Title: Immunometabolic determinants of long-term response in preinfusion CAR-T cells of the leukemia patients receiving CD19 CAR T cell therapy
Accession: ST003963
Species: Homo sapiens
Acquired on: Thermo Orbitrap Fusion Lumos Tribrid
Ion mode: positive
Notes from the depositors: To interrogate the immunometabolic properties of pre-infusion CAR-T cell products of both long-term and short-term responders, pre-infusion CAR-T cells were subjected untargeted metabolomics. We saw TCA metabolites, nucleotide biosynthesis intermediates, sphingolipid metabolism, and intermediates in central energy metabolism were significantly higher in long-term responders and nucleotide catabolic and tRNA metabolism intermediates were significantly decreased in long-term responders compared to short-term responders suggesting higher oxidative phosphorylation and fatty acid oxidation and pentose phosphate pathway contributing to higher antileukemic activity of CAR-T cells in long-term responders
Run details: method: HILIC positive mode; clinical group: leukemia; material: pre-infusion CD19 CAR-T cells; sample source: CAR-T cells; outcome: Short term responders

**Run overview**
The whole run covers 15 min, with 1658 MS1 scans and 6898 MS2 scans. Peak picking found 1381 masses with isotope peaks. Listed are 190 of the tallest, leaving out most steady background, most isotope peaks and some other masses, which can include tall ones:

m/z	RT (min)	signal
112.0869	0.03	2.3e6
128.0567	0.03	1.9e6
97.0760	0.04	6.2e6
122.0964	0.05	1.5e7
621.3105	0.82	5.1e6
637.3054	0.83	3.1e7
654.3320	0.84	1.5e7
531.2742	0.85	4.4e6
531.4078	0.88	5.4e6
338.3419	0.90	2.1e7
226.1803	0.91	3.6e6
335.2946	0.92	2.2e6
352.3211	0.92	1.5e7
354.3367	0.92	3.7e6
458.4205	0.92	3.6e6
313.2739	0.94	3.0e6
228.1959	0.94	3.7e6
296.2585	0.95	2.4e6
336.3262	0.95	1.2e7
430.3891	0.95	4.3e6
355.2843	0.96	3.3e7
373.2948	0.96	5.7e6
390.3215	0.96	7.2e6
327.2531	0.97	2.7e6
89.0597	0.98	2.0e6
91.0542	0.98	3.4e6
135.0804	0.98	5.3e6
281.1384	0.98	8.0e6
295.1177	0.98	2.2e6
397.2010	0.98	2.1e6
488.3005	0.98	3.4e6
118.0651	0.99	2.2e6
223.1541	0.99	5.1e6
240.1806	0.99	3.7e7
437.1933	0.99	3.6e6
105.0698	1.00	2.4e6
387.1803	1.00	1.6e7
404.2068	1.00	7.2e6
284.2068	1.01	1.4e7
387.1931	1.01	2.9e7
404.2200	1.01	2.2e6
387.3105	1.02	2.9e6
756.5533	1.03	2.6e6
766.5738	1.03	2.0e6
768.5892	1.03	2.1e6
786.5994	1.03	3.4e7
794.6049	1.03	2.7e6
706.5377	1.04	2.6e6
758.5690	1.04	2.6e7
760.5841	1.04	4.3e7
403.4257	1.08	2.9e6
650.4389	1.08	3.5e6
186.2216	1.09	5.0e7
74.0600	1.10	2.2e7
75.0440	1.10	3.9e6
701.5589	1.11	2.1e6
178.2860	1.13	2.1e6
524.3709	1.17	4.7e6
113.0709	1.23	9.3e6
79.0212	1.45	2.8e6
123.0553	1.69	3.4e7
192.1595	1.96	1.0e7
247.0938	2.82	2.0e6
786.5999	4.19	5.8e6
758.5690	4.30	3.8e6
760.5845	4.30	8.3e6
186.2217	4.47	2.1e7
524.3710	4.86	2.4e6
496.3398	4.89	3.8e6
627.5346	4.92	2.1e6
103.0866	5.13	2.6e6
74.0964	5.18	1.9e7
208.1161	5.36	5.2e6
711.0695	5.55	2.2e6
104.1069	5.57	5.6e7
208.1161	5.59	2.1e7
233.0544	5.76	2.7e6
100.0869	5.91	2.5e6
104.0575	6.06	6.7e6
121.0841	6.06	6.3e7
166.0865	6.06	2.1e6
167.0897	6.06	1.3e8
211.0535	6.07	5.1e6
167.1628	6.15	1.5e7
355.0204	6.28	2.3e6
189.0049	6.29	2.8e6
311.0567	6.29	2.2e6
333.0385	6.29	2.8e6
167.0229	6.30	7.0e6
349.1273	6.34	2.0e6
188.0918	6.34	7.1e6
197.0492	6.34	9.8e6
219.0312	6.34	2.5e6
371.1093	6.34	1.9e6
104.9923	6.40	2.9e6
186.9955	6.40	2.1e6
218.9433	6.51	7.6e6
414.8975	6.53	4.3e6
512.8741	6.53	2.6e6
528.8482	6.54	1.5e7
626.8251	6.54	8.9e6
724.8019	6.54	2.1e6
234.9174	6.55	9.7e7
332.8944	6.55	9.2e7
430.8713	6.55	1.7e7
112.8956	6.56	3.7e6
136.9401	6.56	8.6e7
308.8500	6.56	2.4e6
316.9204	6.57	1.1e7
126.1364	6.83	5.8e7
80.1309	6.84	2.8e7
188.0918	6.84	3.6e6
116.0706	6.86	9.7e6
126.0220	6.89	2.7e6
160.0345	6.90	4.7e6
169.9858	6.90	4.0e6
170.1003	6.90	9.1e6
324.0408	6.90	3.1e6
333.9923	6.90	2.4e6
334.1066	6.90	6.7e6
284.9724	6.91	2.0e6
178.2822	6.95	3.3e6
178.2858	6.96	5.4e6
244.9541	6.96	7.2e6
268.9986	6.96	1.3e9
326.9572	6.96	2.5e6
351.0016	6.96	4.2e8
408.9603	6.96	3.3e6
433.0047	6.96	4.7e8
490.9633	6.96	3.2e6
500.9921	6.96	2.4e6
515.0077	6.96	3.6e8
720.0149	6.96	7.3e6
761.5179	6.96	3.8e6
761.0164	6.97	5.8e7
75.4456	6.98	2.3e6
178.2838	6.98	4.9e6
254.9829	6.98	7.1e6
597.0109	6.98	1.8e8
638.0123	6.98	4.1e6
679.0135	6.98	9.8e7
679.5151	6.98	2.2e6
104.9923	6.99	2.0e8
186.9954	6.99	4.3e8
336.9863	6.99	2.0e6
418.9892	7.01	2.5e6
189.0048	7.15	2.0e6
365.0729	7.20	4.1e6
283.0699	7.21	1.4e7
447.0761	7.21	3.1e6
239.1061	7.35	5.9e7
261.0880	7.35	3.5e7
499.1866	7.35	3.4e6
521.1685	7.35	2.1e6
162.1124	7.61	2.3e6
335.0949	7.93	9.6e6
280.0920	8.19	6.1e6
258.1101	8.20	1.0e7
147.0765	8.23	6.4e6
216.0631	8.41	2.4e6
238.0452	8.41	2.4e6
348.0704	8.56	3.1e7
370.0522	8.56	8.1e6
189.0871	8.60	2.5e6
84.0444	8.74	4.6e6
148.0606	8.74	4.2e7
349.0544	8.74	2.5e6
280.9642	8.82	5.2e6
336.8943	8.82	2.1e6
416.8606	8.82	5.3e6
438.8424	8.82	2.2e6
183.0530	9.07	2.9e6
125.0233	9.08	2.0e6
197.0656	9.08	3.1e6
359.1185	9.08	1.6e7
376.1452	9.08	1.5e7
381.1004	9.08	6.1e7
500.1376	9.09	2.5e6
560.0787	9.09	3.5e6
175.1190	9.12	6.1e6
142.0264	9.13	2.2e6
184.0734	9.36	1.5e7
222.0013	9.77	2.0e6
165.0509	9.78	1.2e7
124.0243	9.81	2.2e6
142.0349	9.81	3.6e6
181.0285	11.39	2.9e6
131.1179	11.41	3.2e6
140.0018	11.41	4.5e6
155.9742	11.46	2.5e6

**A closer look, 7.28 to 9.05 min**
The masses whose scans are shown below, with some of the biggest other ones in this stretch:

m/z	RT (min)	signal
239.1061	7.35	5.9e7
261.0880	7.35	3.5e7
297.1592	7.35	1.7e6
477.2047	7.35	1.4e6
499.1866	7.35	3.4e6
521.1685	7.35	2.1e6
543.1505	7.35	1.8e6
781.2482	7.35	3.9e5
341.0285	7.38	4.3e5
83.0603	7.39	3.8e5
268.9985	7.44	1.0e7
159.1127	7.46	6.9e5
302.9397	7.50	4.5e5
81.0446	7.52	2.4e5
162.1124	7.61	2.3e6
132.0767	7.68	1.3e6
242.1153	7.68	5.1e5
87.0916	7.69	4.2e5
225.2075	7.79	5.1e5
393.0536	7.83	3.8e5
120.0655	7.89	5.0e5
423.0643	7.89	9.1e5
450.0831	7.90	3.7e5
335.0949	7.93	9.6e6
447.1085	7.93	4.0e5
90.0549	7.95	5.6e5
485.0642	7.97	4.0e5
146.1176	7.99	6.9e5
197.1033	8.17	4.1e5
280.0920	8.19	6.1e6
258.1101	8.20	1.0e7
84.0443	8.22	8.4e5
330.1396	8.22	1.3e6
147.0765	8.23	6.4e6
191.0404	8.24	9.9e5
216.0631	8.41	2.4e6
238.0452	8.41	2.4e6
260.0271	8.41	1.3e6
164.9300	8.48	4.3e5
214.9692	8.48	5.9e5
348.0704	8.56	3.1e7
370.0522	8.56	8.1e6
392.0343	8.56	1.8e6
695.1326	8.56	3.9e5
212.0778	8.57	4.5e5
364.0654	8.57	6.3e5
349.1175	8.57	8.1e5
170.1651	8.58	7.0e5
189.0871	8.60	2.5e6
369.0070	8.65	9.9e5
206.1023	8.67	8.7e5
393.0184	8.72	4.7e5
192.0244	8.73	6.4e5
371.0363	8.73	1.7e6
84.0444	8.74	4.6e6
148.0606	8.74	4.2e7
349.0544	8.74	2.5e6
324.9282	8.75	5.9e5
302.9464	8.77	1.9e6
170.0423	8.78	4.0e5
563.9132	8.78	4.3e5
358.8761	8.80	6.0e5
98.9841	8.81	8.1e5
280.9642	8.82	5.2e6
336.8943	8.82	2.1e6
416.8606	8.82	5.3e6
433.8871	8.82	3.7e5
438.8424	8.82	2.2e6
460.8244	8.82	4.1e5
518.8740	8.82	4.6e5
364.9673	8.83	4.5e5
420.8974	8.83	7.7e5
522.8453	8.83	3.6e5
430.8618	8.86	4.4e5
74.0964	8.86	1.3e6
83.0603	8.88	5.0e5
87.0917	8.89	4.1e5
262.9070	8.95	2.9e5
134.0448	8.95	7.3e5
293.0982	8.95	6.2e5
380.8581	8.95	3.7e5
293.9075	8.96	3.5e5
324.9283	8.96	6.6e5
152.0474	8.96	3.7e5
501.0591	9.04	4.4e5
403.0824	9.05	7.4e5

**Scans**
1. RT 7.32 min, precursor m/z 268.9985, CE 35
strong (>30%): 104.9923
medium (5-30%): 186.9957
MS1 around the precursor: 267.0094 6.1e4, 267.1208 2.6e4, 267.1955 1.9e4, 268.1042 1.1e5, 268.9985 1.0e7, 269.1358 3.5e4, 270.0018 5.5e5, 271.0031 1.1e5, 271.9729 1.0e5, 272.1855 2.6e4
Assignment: Reads as salt cluster ion (C6H9O6Na4+).

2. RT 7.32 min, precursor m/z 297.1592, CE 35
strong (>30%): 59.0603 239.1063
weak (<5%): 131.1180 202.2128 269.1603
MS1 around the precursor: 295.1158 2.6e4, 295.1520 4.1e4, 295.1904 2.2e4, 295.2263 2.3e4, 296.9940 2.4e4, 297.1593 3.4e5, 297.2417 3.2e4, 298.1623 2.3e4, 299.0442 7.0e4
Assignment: Tentative formulas, best first: C18H21N2O2+ 0.58. Top candidate: [M+H]+ of C18H20N2O2. If C18H21N2O2+: assigned product ions: 239.1063 C16H15O2+, 59.0603 C2H7N2+. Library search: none.

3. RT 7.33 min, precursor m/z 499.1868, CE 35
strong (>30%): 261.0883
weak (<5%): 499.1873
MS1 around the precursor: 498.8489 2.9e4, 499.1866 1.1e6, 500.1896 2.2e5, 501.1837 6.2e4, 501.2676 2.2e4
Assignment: Best ion formula, uncertain: C16H36N4NaO8S2+.

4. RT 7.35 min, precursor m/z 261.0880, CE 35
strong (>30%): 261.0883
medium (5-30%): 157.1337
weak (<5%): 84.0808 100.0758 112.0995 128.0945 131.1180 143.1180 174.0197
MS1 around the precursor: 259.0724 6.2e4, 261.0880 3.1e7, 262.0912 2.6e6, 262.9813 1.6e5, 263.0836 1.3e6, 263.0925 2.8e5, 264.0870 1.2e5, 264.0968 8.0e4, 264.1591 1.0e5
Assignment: Likely 4-(2-Hydroxyethyl)-1-piperazineethanesulfonic acid, O=S(=O)(O)CCN1CCN(CCO)CC1 (C8H18N2O4S, [M+Na]+). Class: Diazinanes.
Annotated peaks: 84.0808 C5H10N+ | 100.0758 C5H10NO+ | 131.1180 C6H15N2O+ | 143.1180 C7H15N2O+ | 157.1337 C8H17N2O+ | 174.0197 C4H9NNaO3S+ (loss of C4H9NO) | 261.0883 C8H18N2NaO4S+ (precursor)
Possible structures for C8H18N2O4S [M+Na]+ (probability): 4-(2-Hydroxyethyl)-1-piperazineethanesulfonic acid, O=S(=O)(O)CCN1CCN(CCO)CC1 (88%) | something else (12%)

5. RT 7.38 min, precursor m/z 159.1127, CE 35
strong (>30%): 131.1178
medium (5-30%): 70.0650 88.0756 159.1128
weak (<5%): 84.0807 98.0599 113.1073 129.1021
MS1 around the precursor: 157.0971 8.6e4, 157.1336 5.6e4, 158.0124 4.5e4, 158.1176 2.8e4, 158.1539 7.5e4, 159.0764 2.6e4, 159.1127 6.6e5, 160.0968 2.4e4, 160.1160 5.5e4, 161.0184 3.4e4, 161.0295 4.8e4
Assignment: Likely 4-(2-hydroxyethyl)piperazine-1-carbaldehyde, O=CN1CCN(CCO)CC1 (C7H14N2O2, [M+H]+). Class: Diazinanes.
Annotated peaks: 70.0650 C4H8N+ (loss of C3H7NO2) | 88.0756 C4H10NO+ (loss of C3H5NO) | 113.1073 C6H13N2+ (loss of CH2O2) | 131.1178 C6H15N2O+ (loss of CO) | 159.1128 C7H15N2O2+ (precursor)
Possible structures for C7H14N2O2 [M+H]+ (probability): 4-(2-hydroxyethyl)piperazine-1-carbaldehyde, O=CN1CCN(CCO)CC1 (74%) | 1-(2-hydroxyethyl)-3-methylpiperazin-2-one, CC1NCCN(CCO)C1=O (3%) | something else (23%)

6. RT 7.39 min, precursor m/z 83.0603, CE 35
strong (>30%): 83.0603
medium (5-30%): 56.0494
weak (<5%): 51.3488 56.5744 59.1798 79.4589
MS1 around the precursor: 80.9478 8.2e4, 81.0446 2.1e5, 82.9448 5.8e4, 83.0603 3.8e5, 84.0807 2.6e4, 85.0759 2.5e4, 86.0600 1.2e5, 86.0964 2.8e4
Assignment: C4H7N2+; most likely C4H6N2 as [M+H]+. No structure assigned. A better scan would help confirm this.
Annotated peaks: 56.0494 C3H6N+ (loss of HCN) | 83.0603 C4H7N2+ (precursor)
Possible structures for C4H6N2 [M+H]+ (probability): Fomepizole, Cc1cn[nH]c1 (33%) | 1-Methylimidazole, Cn1ccnc1 (9%) | 4-methylimidazole, Cc1cnc[nH]1 (3%) | something else (55%)

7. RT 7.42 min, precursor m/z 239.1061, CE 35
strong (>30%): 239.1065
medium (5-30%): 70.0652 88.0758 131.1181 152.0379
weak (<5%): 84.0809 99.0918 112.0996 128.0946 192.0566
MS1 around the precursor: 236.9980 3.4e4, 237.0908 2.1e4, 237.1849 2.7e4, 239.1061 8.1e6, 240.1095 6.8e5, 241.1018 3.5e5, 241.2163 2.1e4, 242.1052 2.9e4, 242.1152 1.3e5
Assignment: Appears at about the same time as scan 4, and together they fit one molecule, C8H18N2O4S, as [M+Na]+ there and [M+H]+ here. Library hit: 4-(2-Hydroxyethyl)-1-piperazineethanesulfonic acid; C8H18N2O4S; [M+H]+; O=S(=O)(O)CCN1CCN(CCO)CC1. Compound class: Organoheterocyclic compounds > Diazinanes.
Annotated peaks: 70.0652 C4H8N+ | 84.0809 C5H10N+ | 88.0758 C4H10NO+ | 99.0918 C5H11N2+ | 131.1181 C6H15N2O+ | 152.0379 C4H10NO3S+ (loss of C4H9NO) | 239.1065 C8H19N2O4S+ (precursor)

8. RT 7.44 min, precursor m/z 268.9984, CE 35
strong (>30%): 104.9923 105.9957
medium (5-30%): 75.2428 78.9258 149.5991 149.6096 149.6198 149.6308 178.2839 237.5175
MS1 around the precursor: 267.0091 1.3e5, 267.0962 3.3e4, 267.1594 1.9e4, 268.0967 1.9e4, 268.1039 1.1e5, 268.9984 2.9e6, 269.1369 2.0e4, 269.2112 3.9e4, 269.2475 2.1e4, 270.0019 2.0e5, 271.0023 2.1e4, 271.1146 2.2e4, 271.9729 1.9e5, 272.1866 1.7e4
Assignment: Reads as salt cluster ion (C6H9O6Na4+). A better scan would help confirm this.

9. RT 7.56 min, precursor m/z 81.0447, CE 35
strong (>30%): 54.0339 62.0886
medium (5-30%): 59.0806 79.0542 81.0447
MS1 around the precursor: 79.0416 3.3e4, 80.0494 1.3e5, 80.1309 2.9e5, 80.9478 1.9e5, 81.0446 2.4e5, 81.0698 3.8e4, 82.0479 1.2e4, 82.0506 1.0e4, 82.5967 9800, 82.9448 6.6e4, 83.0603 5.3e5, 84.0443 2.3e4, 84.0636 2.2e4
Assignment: Best ion formula, uncertain: C4H5N2+. Much of the strong signal is not assigned to this ion. The spectrum may be mixed.

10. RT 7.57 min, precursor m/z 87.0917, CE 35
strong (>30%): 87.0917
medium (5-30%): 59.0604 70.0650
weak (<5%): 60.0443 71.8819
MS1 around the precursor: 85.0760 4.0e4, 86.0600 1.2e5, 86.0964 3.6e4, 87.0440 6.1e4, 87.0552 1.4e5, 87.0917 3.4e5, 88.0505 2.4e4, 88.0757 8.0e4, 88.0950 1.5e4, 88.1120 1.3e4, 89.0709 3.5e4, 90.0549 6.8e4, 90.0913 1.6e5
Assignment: C4H11N2+; most likely C4H10N2 as [M+H]+. No structure assigned.
Annotated peaks: 59.0604 C2H7N2+ (loss of C2H4) | 70.0650 C4H8N+ (loss of NH3) | 87.0917 C4H11N2+ (precursor)
Possible structures for C4H10N2 [M+H]+ (probability): Piperazine, C1CNCCN1 (23%) | 2-methylazetidin-2-amine, CC1(N)CCN1 (5%) | pyrrolidin-3-amine, NC1CCNC1 (4%) | something else (68%)

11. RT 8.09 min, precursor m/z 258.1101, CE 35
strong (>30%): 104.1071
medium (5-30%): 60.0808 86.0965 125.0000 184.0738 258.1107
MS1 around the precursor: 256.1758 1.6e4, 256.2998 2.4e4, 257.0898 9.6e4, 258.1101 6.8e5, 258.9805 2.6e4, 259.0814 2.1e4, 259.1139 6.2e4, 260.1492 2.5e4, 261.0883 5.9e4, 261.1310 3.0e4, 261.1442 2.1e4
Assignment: C8H20NO6P, seen as [M+H]+. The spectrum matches Glycero-3-phosphocholine, C[N+](C)(C)CCOP(=O)([O-])OCC(O)CO (MSI level 2). Compound class: Glycerophospholipids.
Annotated peaks: 60.0808 C3H10N+ | 86.0965 C5H12N+ | 104.1071 C5H14NO+ | 125.0000 C2H6O4P+ | 184.0738 C5H15NO4P+ (loss of C3H6O2) | 258.1107 C8H21NO6P+ (precursor)

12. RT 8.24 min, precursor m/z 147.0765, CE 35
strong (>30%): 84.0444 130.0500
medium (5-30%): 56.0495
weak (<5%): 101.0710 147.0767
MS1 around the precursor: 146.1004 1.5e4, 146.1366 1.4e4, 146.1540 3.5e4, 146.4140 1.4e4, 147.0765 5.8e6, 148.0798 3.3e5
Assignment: Neutral formula C5H10N2O3 ([M+H]+); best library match Glutamine, SMILES N=C(O)CCC(N)C(=O)O. Class: Organic acids and derivatives / Carboxylic acids and derivatives.
Annotated peaks: 56.0495 C3H6N+ (loss of C2H5NO3) | 84.0444 C4H6NO+ (loss of CH5NO2) | 101.0710 C4H9N2O+ (loss of CH2O2) | 130.0500 C5H8NO3+ (loss of NH3) | 147.0767 C5H11N2O3+ (precursor)

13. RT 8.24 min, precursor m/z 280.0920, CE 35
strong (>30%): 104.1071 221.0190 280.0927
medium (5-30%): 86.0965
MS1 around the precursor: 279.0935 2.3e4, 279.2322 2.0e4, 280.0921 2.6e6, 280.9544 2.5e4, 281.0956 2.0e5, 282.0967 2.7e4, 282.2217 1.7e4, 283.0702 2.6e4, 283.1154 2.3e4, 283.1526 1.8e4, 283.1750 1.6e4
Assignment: Elutes with scan 11, and the two masses fit one molecule, C8H20NO6P, as [M+H]+ there and [M+Na]+ here. C8H20NO6P, seen as [M+Na]+; assigned to Glycero-3-phosphocholine, C[N+](C)(C)CCOP(=O)([O-])OCC(O)CO. Class: Glycerophospholipids.
Annotated peaks: 86.0965 C5H12N+ | 104.1071 C5H14NO+ choline | 221.0190 C5H11NaO6P+ (loss of C3H9N) | 280.0927 C8H20NNaO6P+ (precursor)
Possible structures for C8H20NO6P [M+Na]+ (probability): Glycero-3-phosphocholine, C[N+](C)(C)CCOP(=O)([O-])OCC(O)CO (98%) | something else (2%)

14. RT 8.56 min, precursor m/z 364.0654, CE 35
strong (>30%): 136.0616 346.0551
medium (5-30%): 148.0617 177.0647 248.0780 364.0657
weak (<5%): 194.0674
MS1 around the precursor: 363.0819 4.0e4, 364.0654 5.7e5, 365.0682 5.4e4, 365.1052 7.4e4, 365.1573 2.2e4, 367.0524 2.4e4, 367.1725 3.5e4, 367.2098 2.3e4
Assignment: C10H15N5O8P+; most likely C10H14N5O8P as [M+H]+. No structure assigned.
Annotated peaks: 136.0616 C5H6N5+ | 148.0617 C6H6N5+ | 346.0551 C10H13N5O7P+ (loss of H2O) | 364.0657 C10H15N5O8P+ (precursor)
Possible structures for C10H14N5O8P [M+H]+ (probability): Fosdenopterin, Nc1nc2c(c(=O)[nH]1)NC1C(N2)OC2COP(=O)(O)OC2C1(O)O (7%) | Nc1ncnc2c1ncn2C1(O)OC(COP(=O)(O)O)C(O)C1O (in silico) (3%) | something else (90%)

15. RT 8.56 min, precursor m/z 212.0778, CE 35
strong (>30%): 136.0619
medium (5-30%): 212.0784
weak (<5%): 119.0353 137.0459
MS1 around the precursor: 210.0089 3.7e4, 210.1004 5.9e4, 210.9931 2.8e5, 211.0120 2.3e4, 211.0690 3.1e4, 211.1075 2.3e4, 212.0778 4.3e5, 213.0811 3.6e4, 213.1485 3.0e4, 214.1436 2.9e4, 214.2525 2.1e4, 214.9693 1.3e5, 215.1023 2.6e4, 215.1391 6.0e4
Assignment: C7H10N5O3+; most likely C7H9N5O3 as [M+H]+. No structure assigned. Class: Imidazopyrimidines.
Annotated peaks: 119.0353 C5H3N4+ (loss of C2H7NO3) | 136.0619 C5H6N5+ (loss of C2H4O3) | 212.0784 C7H10N5O3+ (precursor)
Possible structures for C7H9N5O3 [M+H]+ (probability): 2-(6-aminopurin-9-yl)ethane-1,1,2-triol, Nc1ncnc2c1ncn2C(O)C(O)O (33%) | Nc1ncnc2c1ncn2C(O)(O)CO (in silico) (7%) | something else (60%)

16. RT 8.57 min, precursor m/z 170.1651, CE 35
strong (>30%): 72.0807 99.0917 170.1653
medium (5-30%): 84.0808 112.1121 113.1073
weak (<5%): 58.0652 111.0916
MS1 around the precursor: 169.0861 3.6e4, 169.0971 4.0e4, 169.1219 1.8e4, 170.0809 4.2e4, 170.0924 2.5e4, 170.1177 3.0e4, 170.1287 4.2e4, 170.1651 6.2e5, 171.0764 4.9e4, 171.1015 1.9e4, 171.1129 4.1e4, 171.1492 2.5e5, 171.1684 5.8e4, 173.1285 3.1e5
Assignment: C9H20N3+; most likely C9H19N3 as [M+H]+. No structure assigned.
Annotated peaks: 72.0807 C4H10N+ (loss of C5H10N2) | 84.0808 C5H10N+ (loss of C4H10N2) | 99.0917 C5H11N2+ (loss of C4H9N) | 111.0916 C6H11N2+ (loss of C3H9N) | 112.1121 C7H14N+ (loss of C2H6N2) | 113.1073 C6H13N2+ (loss of C3H7N) | 170.1653 C9H20N3+ (precursor)

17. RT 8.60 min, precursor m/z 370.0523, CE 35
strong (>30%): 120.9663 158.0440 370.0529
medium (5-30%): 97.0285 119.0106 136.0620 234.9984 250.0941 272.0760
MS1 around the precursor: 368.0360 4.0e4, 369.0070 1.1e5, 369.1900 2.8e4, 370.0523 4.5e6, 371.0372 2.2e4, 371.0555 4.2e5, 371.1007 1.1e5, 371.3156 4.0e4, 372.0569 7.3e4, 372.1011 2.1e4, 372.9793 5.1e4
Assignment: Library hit: adenosine 5'-monophosphate; C10H14N5O7P; [M+Na]+; Nc1ncnc2c1ncn2C1OC(COP(=O)(O)O)C(O)C1O. Compound class: Purine nucleotides.
Annotated peaks: 97.0285 C5H5O2+ | 119.0106 C5H4NaO2+ | 136.0620 C5H6N5+ protonated adenine | 370.0529 C10H14N5NaO7P+ (precursor)

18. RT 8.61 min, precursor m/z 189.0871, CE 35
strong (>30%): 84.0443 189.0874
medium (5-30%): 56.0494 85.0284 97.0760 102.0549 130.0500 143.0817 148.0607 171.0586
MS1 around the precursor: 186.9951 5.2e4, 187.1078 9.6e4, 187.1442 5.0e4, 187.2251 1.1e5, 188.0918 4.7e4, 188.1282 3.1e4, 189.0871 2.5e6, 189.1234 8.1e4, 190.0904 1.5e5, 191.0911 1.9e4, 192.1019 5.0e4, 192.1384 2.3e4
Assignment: C7H13N2O4+; most likely C7H12N2O4 as [M+H]+. No structure assigned. Class: Carboxylic acids and derivatives.
Annotated peaks: 56.0494 C3H6N+ | 84.0443 C4H6NO+ | 85.0284 C4H5O2+ | 97.0760 C5H9N2+ (loss of C2H4O4) | 102.0549 C4H8NO2+ (loss of C3H5NO2) | 130.0500 C5H8NO3+ (loss of C2H5NO) | 143.0817 C6H11N2O2+ (loss of CH2O2) | 148.0607 C5H10NO4+ (loss of C2H3N) | 189.0874 C7H13N2O4+ (precursor)
Possible structures for C7H12N2O4 [M+H]+ (probability): 2-(1-aminoethylideneamino)pentanedioic acid, CC(N)=NC(CCC(=O)O)C(=O)O (39%) | 2-(ethyldiazenyl)pentanedioic acid, CCN=NC(CCC(=O)O)C(=O)O (6%) | 2-(methyliminomethylamino)pentanedioic acid, CN=CNC(CCC(=O)O)C(=O)O (5%) | something else (50%)

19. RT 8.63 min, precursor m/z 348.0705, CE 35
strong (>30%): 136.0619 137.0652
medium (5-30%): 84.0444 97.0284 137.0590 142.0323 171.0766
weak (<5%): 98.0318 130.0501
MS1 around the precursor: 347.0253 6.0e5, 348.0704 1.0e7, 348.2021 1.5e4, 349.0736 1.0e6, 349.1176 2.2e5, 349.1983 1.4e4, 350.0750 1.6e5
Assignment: Elutes with scan 17, and together they fit one molecule, C10H14N5O7P, as [M+Na]+ there and [M+H]+ here. [M+H]+ of C10H14N5O7P; probably adenosine 5'-monophosphate, Nc1ncnc2c1ncn2C1OC(COP(=O)(O)O)C(O)C1O or a near isomer. Class: Purine nucleotides.
Annotated peaks: 84.0444 C4H6NO+ | 97.0284 C5H5O2+ | 136.0619 C5H6N5+ | 171.0766 C7H11N2O3+
Possible structures for C10H14N5O7P [M+H]+ (probability): adenosine 5'-monophosphate, Nc1ncnc2c1ncn2C1OC(COP(=O)(O)O)C(O)C1O (23%) | 2'-Adenylic acid, Nc1ncnc2c1ncn2C1OC(CO)C(O)C1OP(=O)(O)O (8%) | 3'-AMP, Nc1ncnc2c1ncn2C1OC(CO)C(OP(=O)(O)O)C1O (4%) | Alpha-adenosine monophosphate, Nc1ncnc2ncn(C3OC(COP(=O)(O)O)C(O)C3O)c12 (3%) | 7-(5-O-phosphono-ribofuranosyl)-7H-purin-2-amine, N=c1nc2ncn(C3OC(COP(=O)(O)O)C(O)C3O)c2c[nH]1 (3%) | something else (59%)

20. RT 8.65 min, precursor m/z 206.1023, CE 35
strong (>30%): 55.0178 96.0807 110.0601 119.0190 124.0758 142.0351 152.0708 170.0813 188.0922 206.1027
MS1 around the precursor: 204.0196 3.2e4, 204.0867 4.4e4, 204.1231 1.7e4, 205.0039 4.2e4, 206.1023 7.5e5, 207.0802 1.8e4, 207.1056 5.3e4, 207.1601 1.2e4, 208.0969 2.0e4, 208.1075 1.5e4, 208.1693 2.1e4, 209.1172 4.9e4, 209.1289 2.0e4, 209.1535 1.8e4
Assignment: C8H16NO5+; most likely C8H15NO5 as [M+H]+. No structure assigned.
Annotated peaks: 55.0178 C3H3O+ | 96.0807 C6H10N+ | 110.0601 C6H8NO+ | 124.0758 C7H10NO+ | 152.0708 C8H10NO2+ (loss of 3 H2O) | 170.0813 C8H12NO3+ (loss of 2 H2O) | 188.0922 C8H14NO4+ (loss of H2O) | 206.1027 C8H16NO5+ (precursor)
Possible structures for C8H15NO5 [M+H]+ (probability): NC(CCC(=O)O)C(O)CCC(=O)O (in silico) (6%) | 3-amino-4-hydroxyoctanedioic acid, NC(CC(=O)O)C(O)CCCC(=O)O (3%) | NC(CCCC(=O)O)C(O)CC(=O)O (in silico) (3%) | something else (88%)

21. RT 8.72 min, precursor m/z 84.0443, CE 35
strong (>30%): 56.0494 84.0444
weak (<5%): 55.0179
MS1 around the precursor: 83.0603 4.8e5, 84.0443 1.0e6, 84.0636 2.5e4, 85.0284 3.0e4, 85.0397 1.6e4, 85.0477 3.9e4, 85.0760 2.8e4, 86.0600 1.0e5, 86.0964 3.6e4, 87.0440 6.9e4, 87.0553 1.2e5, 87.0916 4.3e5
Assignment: Ion formula C4H6NO+; adduct and structure open. May be an in-source fragment.
Annotated peaks: 56.0494 C3H6N+ (loss of CO) | 84.0444 C4H6NO+ (precursor)

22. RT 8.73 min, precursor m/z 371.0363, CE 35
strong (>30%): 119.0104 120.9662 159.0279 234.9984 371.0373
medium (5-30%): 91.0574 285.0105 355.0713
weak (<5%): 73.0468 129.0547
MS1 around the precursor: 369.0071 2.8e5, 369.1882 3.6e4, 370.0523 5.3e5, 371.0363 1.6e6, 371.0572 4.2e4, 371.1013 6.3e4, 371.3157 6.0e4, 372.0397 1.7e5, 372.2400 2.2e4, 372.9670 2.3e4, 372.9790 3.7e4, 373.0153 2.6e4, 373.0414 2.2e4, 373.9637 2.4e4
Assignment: Inosine-5'-monophosphate, C10H13N4O8P, [M+Na]+, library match (level 2). SMILES O=c1[nH]cnc2c1ncn2C1OC(COP(=O)(O)O)C(O)C1O. (Nucleosides, nucleotides, and analogues > Purine nucleotides).
Annotated peaks: 119.0104 C5H4NaO2+ | 371.0373 C10H13N4NaO8P+ (precursor)

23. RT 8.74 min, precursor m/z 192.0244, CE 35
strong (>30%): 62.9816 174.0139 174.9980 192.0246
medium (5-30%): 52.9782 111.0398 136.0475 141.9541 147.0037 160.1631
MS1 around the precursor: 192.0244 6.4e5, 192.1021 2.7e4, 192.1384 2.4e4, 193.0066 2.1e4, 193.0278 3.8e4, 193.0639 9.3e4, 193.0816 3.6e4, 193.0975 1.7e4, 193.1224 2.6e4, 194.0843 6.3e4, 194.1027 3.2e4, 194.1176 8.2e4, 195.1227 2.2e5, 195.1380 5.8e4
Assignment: Neutral losses: NH3 to 174.9980, H2O to 174.0139, CH3NO to 147.0037, C5H7NO3 to 62.9816. No formula scored well. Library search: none.

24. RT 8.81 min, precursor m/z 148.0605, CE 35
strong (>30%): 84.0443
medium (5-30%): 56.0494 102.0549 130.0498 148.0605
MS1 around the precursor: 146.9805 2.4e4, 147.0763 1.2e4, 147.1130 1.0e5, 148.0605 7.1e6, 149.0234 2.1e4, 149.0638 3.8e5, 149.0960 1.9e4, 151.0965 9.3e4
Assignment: Neutral formula C5H9NO4 ([M+H]+); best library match glutamic acid, SMILES C(CC(=O)O)C(N)C(=O)O. (Organic acids and derivatives > Carboxylic acids and derivatives).
Annotated peaks: 56.0494 C3H6N+ (loss of C2H4O4) | 84.0443 C4H6NO+ (loss of CH2O2 + H2O) | 102.0549 C4H8NO2+ (loss of CH2O2) | 130.0498 C5H8NO3+ (loss of H2O) | 148.0605 C5H10NO4+ (precursor)

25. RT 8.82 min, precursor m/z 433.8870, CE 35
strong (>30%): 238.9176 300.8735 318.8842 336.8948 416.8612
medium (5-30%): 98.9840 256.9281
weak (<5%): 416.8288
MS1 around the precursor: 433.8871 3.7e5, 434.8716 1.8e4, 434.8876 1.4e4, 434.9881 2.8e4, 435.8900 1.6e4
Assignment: Reads as inorganic or metal-containing ion.

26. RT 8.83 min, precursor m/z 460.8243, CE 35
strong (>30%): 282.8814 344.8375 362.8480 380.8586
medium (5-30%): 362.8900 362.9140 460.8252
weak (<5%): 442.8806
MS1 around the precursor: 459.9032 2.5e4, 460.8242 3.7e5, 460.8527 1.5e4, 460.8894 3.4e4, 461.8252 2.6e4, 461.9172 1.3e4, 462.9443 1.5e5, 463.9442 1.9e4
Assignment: Reads as inorganic or metal-containing ion.

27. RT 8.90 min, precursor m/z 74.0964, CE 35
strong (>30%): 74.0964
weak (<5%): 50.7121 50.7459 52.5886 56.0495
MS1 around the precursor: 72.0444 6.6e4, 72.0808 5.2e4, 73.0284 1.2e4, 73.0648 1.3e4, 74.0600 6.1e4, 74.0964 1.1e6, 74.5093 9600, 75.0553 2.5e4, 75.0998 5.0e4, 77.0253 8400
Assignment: Ion formula C4H12N+; adduct and structure open. A better scan would help confirm this.

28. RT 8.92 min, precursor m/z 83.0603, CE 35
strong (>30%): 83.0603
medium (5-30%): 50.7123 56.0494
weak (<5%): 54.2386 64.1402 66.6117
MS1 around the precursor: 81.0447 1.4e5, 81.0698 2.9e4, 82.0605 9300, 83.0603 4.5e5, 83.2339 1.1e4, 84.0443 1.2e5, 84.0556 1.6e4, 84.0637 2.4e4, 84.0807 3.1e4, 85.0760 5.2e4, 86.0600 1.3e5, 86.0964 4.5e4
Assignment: Ion formula C4H7N2+; adduct and structure open. A better scan would help confirm this.

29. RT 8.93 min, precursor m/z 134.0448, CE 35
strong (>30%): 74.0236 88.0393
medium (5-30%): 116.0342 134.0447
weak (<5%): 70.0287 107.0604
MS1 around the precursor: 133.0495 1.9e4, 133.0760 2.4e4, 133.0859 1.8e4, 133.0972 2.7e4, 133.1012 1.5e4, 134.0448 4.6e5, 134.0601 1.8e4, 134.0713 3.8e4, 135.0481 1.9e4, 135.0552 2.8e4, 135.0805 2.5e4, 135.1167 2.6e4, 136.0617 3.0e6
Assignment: C4H7NO4, seen as [M+H]+; assigned to Aspartic acid, NC(CC(=O)O)C(=O)O. Class: Carboxylic acids and derivatives.
Annotated peaks: 74.0236 C2H4NO2+ (loss of C2H4O2) | 88.0393 C3H6NO2+ (loss of CH2O2) | 116.0342 C4H6NO3+ (loss of H2O) | 134.0447 C4H8NO4+ (precursor)
Possible structures for C4H7NO4 [M+H]+ (probability): Aspartic acid, NC(CC(=O)O)C(=O)O (97%) | something else (3%)

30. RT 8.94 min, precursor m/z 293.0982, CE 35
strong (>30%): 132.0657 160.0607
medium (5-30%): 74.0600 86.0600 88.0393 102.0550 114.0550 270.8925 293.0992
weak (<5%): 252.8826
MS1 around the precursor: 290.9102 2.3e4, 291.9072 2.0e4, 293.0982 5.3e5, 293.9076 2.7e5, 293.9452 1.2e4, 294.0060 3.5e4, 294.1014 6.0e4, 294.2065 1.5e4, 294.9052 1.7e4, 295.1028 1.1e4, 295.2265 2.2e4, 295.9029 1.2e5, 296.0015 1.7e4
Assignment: [M+H]+ of EDTA (C10H16N2O8); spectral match. O=C(O)CN(CCN(CC(=O)O)CC(=O)O)CC(=O)O. Belongs to Organic acids and derivatives / Carboxylic acids and derivatives.
Annotated peaks: 74.0600 C3H8NO+ | 86.0600 C4H8NO+ | 88.0393 C3H6NO2+ | 102.0550 C4H8NO2+ | 114.0550 C5H8NO2+ | 132.0657 C5H10NO3+ | 160.0607 C6H10NO4+ | 293.0992 C10H17N2O8+ (precursor)

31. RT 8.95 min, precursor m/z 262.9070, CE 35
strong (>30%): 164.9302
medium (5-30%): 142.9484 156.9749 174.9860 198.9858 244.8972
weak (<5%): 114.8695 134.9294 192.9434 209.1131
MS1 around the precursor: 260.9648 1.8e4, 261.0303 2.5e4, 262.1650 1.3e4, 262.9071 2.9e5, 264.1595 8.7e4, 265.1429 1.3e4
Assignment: Reads as inorganic or metal-containing ion.

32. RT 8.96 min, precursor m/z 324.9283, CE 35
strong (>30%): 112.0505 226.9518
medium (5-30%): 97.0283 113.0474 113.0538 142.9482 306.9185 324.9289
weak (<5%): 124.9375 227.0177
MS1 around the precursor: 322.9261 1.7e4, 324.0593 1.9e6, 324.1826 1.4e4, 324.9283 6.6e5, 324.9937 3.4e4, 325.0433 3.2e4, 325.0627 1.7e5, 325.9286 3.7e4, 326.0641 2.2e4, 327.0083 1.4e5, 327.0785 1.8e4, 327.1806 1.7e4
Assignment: Reads as inorganic or metal-containing ion. A better scan would help confirm this.

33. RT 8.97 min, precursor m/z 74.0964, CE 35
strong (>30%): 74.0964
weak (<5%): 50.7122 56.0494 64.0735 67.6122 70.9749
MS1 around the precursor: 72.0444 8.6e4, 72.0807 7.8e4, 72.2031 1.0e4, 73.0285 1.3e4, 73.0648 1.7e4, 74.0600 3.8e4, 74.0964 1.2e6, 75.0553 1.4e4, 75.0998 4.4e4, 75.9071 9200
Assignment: Ion formula C4H12N+; adduct and structure open. May be an in-source fragment.

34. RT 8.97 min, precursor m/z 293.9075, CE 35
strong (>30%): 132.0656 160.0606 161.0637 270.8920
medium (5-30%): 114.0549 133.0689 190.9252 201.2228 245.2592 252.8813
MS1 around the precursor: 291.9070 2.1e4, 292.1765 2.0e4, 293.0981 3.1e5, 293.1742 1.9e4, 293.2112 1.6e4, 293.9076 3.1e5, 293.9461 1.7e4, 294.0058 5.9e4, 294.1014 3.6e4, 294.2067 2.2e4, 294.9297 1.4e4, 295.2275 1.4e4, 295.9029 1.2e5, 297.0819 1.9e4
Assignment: No formula scored well. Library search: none.

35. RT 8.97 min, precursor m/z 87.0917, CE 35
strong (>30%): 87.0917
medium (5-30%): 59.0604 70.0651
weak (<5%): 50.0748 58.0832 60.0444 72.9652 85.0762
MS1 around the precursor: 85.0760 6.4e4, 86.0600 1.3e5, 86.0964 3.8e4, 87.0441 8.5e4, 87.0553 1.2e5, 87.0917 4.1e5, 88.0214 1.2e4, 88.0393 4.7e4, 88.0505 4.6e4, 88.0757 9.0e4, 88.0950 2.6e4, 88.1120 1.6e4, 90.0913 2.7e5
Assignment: C4H11N2+; most likely C4H10N2 as [M+H]+. No structure assigned.
Annotated peaks: 59.0604 C2H7N2+ (loss of C2H4) | 70.0651 C4H8N+ (loss of NH3) | 87.0917 C4H11N2+ (precursor)
Possible structures for C4H10N2 [M+H]+ (probability): Piperazine, C1CNCCN1 (40%) | 2-methylazetidin-2-amine, CC1(N)CCN1 (5%) | pyrrolidin-3-amine, NC1CCNC1 (4%) | something else (51%)

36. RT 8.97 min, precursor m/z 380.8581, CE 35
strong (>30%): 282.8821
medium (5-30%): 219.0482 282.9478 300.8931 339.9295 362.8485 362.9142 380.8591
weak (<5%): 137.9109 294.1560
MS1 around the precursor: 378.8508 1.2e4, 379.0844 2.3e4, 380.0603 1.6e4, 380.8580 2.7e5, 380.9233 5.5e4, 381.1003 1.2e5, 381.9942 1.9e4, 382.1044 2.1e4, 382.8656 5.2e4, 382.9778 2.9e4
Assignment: Reads as inorganic or metal-containing ion.

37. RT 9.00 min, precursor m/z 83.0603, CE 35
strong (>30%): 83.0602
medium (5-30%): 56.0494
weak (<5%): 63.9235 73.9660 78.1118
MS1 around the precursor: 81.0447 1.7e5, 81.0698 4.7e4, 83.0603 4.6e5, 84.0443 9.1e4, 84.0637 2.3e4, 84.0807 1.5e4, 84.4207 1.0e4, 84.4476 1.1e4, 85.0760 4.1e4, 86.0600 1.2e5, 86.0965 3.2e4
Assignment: C4H7N2+; most likely C4H6N2 as [M+H]+. No structure assigned.
Annotated peaks: 56.0494 C3H6N+ (loss of HCN) | 83.0602 C4H7N2+ (precursor)
Possible structures for C4H6N2 [M+H]+ (probability): Fomepizole, Cc1cn[nH]c1 (41%) | 1-Methylimidazole, Cn1ccnc1 (14%) | 4-methylimidazole, Cc1cnc[nH]1 (4%) | something else (41%)

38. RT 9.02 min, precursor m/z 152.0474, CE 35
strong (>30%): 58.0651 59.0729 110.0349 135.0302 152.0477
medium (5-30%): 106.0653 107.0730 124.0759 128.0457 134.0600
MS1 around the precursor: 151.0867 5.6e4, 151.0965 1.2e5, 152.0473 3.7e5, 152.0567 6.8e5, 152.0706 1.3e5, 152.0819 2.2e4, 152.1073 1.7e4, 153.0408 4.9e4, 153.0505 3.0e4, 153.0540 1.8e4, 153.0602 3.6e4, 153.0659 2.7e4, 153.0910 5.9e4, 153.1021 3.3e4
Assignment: By mass alone: 110.0349 C4H4N3O+, 58.0651 C3H8N+. No formula scored well. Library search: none. The spectrum may be mixed.

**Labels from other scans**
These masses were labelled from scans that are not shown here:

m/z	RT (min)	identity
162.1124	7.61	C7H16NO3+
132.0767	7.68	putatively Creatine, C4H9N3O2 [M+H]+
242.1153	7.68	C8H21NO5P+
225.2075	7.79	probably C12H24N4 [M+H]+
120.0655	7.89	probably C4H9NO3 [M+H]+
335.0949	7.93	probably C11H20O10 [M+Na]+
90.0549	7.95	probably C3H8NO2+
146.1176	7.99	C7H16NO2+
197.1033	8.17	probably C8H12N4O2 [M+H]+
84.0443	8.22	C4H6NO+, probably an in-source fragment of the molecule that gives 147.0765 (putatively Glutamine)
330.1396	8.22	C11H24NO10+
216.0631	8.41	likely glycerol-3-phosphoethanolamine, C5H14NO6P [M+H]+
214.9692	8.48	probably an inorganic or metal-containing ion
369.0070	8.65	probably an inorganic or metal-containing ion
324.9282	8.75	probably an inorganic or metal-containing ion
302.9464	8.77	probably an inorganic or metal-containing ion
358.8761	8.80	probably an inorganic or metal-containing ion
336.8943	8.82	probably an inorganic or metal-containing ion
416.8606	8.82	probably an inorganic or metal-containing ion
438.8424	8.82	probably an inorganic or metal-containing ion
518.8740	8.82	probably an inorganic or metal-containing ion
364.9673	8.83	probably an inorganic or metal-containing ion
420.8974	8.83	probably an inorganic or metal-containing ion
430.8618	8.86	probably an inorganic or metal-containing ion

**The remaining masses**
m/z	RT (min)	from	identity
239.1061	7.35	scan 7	putatively 4-(2-Hydroxyethyl)-1-piperazineethanesulfonic acid, C8H18N2O4S [M+H]+, usually a lab contaminant
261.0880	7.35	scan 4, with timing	probably [M+Na]+ of the molecule that gives 239.1061 (C8H18N2O4S), usually a lab contaminant
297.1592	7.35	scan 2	unlabelled
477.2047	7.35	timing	probably [2M+H]+ of the molecule that gives 239.1061 (C8H18N2O4S), usually a lab contaminant
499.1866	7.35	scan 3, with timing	probably [2M+Na]+ of the molecule that gives 239.1061 (C8H18N2O4S), usually a lab contaminant
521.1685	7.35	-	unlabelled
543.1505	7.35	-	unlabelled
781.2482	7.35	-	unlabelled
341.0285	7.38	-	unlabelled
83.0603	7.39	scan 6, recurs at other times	probably C4H6N2 [M+H]+ (perhaps background, or a peak's tail)
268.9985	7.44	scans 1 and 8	probably a salt cluster ion
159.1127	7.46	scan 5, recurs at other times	likely 4-(2-hydroxyethyl)piperazine-1-carbaldehyde, C7H14N2O2 [M+H]+, usually a lab contaminant (perhaps background, or a peak's tail)
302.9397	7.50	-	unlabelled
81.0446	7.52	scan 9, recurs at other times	tentatively C4H5N2+ (the spectrum may be mixed) (perhaps background, or a peak's tail)
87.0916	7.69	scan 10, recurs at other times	probably C4H10N2 [M+H]+ (perhaps background, or a peak's tail)
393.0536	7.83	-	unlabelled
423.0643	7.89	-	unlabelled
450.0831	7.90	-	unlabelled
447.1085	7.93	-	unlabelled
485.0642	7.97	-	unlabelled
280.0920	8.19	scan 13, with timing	probably [M+Na]+ of the molecule that gives 258.1101 (putatively Glycero-3-phosphocholine)
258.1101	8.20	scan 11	putatively Glycero-3-phosphocholine, C8H20NO6P [M+H]+
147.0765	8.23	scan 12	putatively Glutamine, C5H10N2O3 [M+H]+
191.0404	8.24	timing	probably [M+2Na-H]+ of the molecule that gives 147.0765 (putatively Glutamine)
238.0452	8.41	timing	probably [M+Na]+ of the molecule that gives 216.0631 (likely glycerol-3-phosphoethanolamine)
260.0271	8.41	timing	probably [M+2Na-H]+ of the molecule that gives 216.0631 (likely glycerol-3-phosphoethanolamine)
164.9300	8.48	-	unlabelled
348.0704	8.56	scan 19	likely adenosine 5'-monophosphate or an isomer, C10H14N5O7P [M+H]+
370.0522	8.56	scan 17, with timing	probably [M+Na]+ of the molecule that gives 348.0704 (likely adenosine 5'-monophosphate or an isomer)
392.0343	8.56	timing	probably [M+2Na-H]+ of the molecule that gives 348.0704 (likely adenosine 5'-monophosphate or an isomer)
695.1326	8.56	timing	probably [2M+H]+ of the molecule that gives 348.0704 (likely adenosine 5'-monophosphate or an isomer)
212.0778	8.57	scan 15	probably C7H9N5O3 [M+H]+
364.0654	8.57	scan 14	probably C10H14N5O8P [M+H]+
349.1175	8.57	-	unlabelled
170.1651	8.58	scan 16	probably C9H19N3 [M+H]+
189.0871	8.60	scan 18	probably C7H12N2O4 [M+H]+
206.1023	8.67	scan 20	probably C8H15NO5 [M+H]+
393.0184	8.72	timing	probably [M+2Na-H]+ of the molecule that gives 371.0363 (putatively Inosine-5'-monophosphate)
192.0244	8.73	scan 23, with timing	probably [M+2Na-H]+ of the molecule that gives 148.0606 (putatively glutamic acid)
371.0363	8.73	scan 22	putatively Inosine-5'-monophosphate, C10H13N4O8P [M+Na]+
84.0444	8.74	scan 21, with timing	C4H6NO+, probably an in-source fragment of the molecule that gives 148.0606 (putatively glutamic acid)
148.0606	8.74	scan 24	putatively glutamic acid, C5H9NO4 [M+H]+
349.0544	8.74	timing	probably [M+H]+ of the molecule that gives 371.0363 (putatively Inosine-5'-monophosphate)
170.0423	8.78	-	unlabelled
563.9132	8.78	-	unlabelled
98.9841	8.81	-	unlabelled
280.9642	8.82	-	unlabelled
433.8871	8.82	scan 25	probably an inorganic or metal-containing ion
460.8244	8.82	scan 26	probably an inorganic or metal-containing ion
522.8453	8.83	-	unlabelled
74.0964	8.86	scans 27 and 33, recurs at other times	probably C4H12N+ (perhaps background, or a peak's tail)
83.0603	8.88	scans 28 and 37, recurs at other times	probably C4H6N2 [M+H]+ (perhaps background, or a peak's tail)
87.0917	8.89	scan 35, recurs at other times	probably C4H10N2 [M+H]+ (perhaps background, or a peak's tail)
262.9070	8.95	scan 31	probably an inorganic or metal-containing ion
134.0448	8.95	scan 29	Aspartic acid, C4H7NO4 [M+H]+
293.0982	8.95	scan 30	putatively EDTA, C10H16N2O8 [M+H]+, usually a lab contaminant
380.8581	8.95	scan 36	probably an inorganic or metal-containing ion
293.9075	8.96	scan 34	unlabelled
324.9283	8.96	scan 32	probably an inorganic or metal-containing ion
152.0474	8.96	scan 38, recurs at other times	unlabelled (perhaps background, or a peak's tail)
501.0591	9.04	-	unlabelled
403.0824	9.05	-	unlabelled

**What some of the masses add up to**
- At 7.35 min, 4 masses probably come from one molecule, putatively 4-(2-Hydroxyethyl)-1-piperazineethanesulfonic acid (C8H18N2O4S), usually a lab contaminant: 239.1061 [M+H]+, 261.0880 [M+Na]+, 477.2047 [2M+H]+ and 499.1866 [2M+Na]+.
- At 8.20 min, 2 masses probably come from one molecule, putatively Glycero-3-phosphocholine (C8H20NO6P): 258.1101 [M+H]+ and 280.0920 [M+Na]+.
- At 8.23 min, 3 masses probably come from one molecule, putatively Glutamine (C5H10N2O3): 147.0765 [M+H]+, 191.0404 [M+2Na-H]+ and 84.0443 fragment.
- At 8.41 min, 3 masses probably come from one molecule, likely glycerol-3-phosphoethanolamine (C5H14NO6P): 216.0631 [M+H]+, 238.0452 [M+Na]+ and 260.0271 [M+2Na-H]+.
- At 8.56 min, 4 masses probably come from one molecule, likely adenosine 5'-monophosphate or an isomer (C10H14N5O7P): 348.0704 [M+H]+, 370.0522 [M+Na]+, 392.0343 [M+2Na-H]+ and 695.1326 [2M+H]+.
- At 8.73 min, 3 masses probably come from one molecule, putatively Inosine-5'-monophosphate (C10H13N4O8P): 371.0363 [M+Na]+, 349.0544 [M+H]+ and 393.0184 [M+2Na-H]+.
- At 8.74 min, 3 masses probably come from one molecule, putatively glutamic acid (C5H9NO4): 148.0606 [M+H]+, 192.0244 [M+2Na-H]+ and 84.0444 fragment.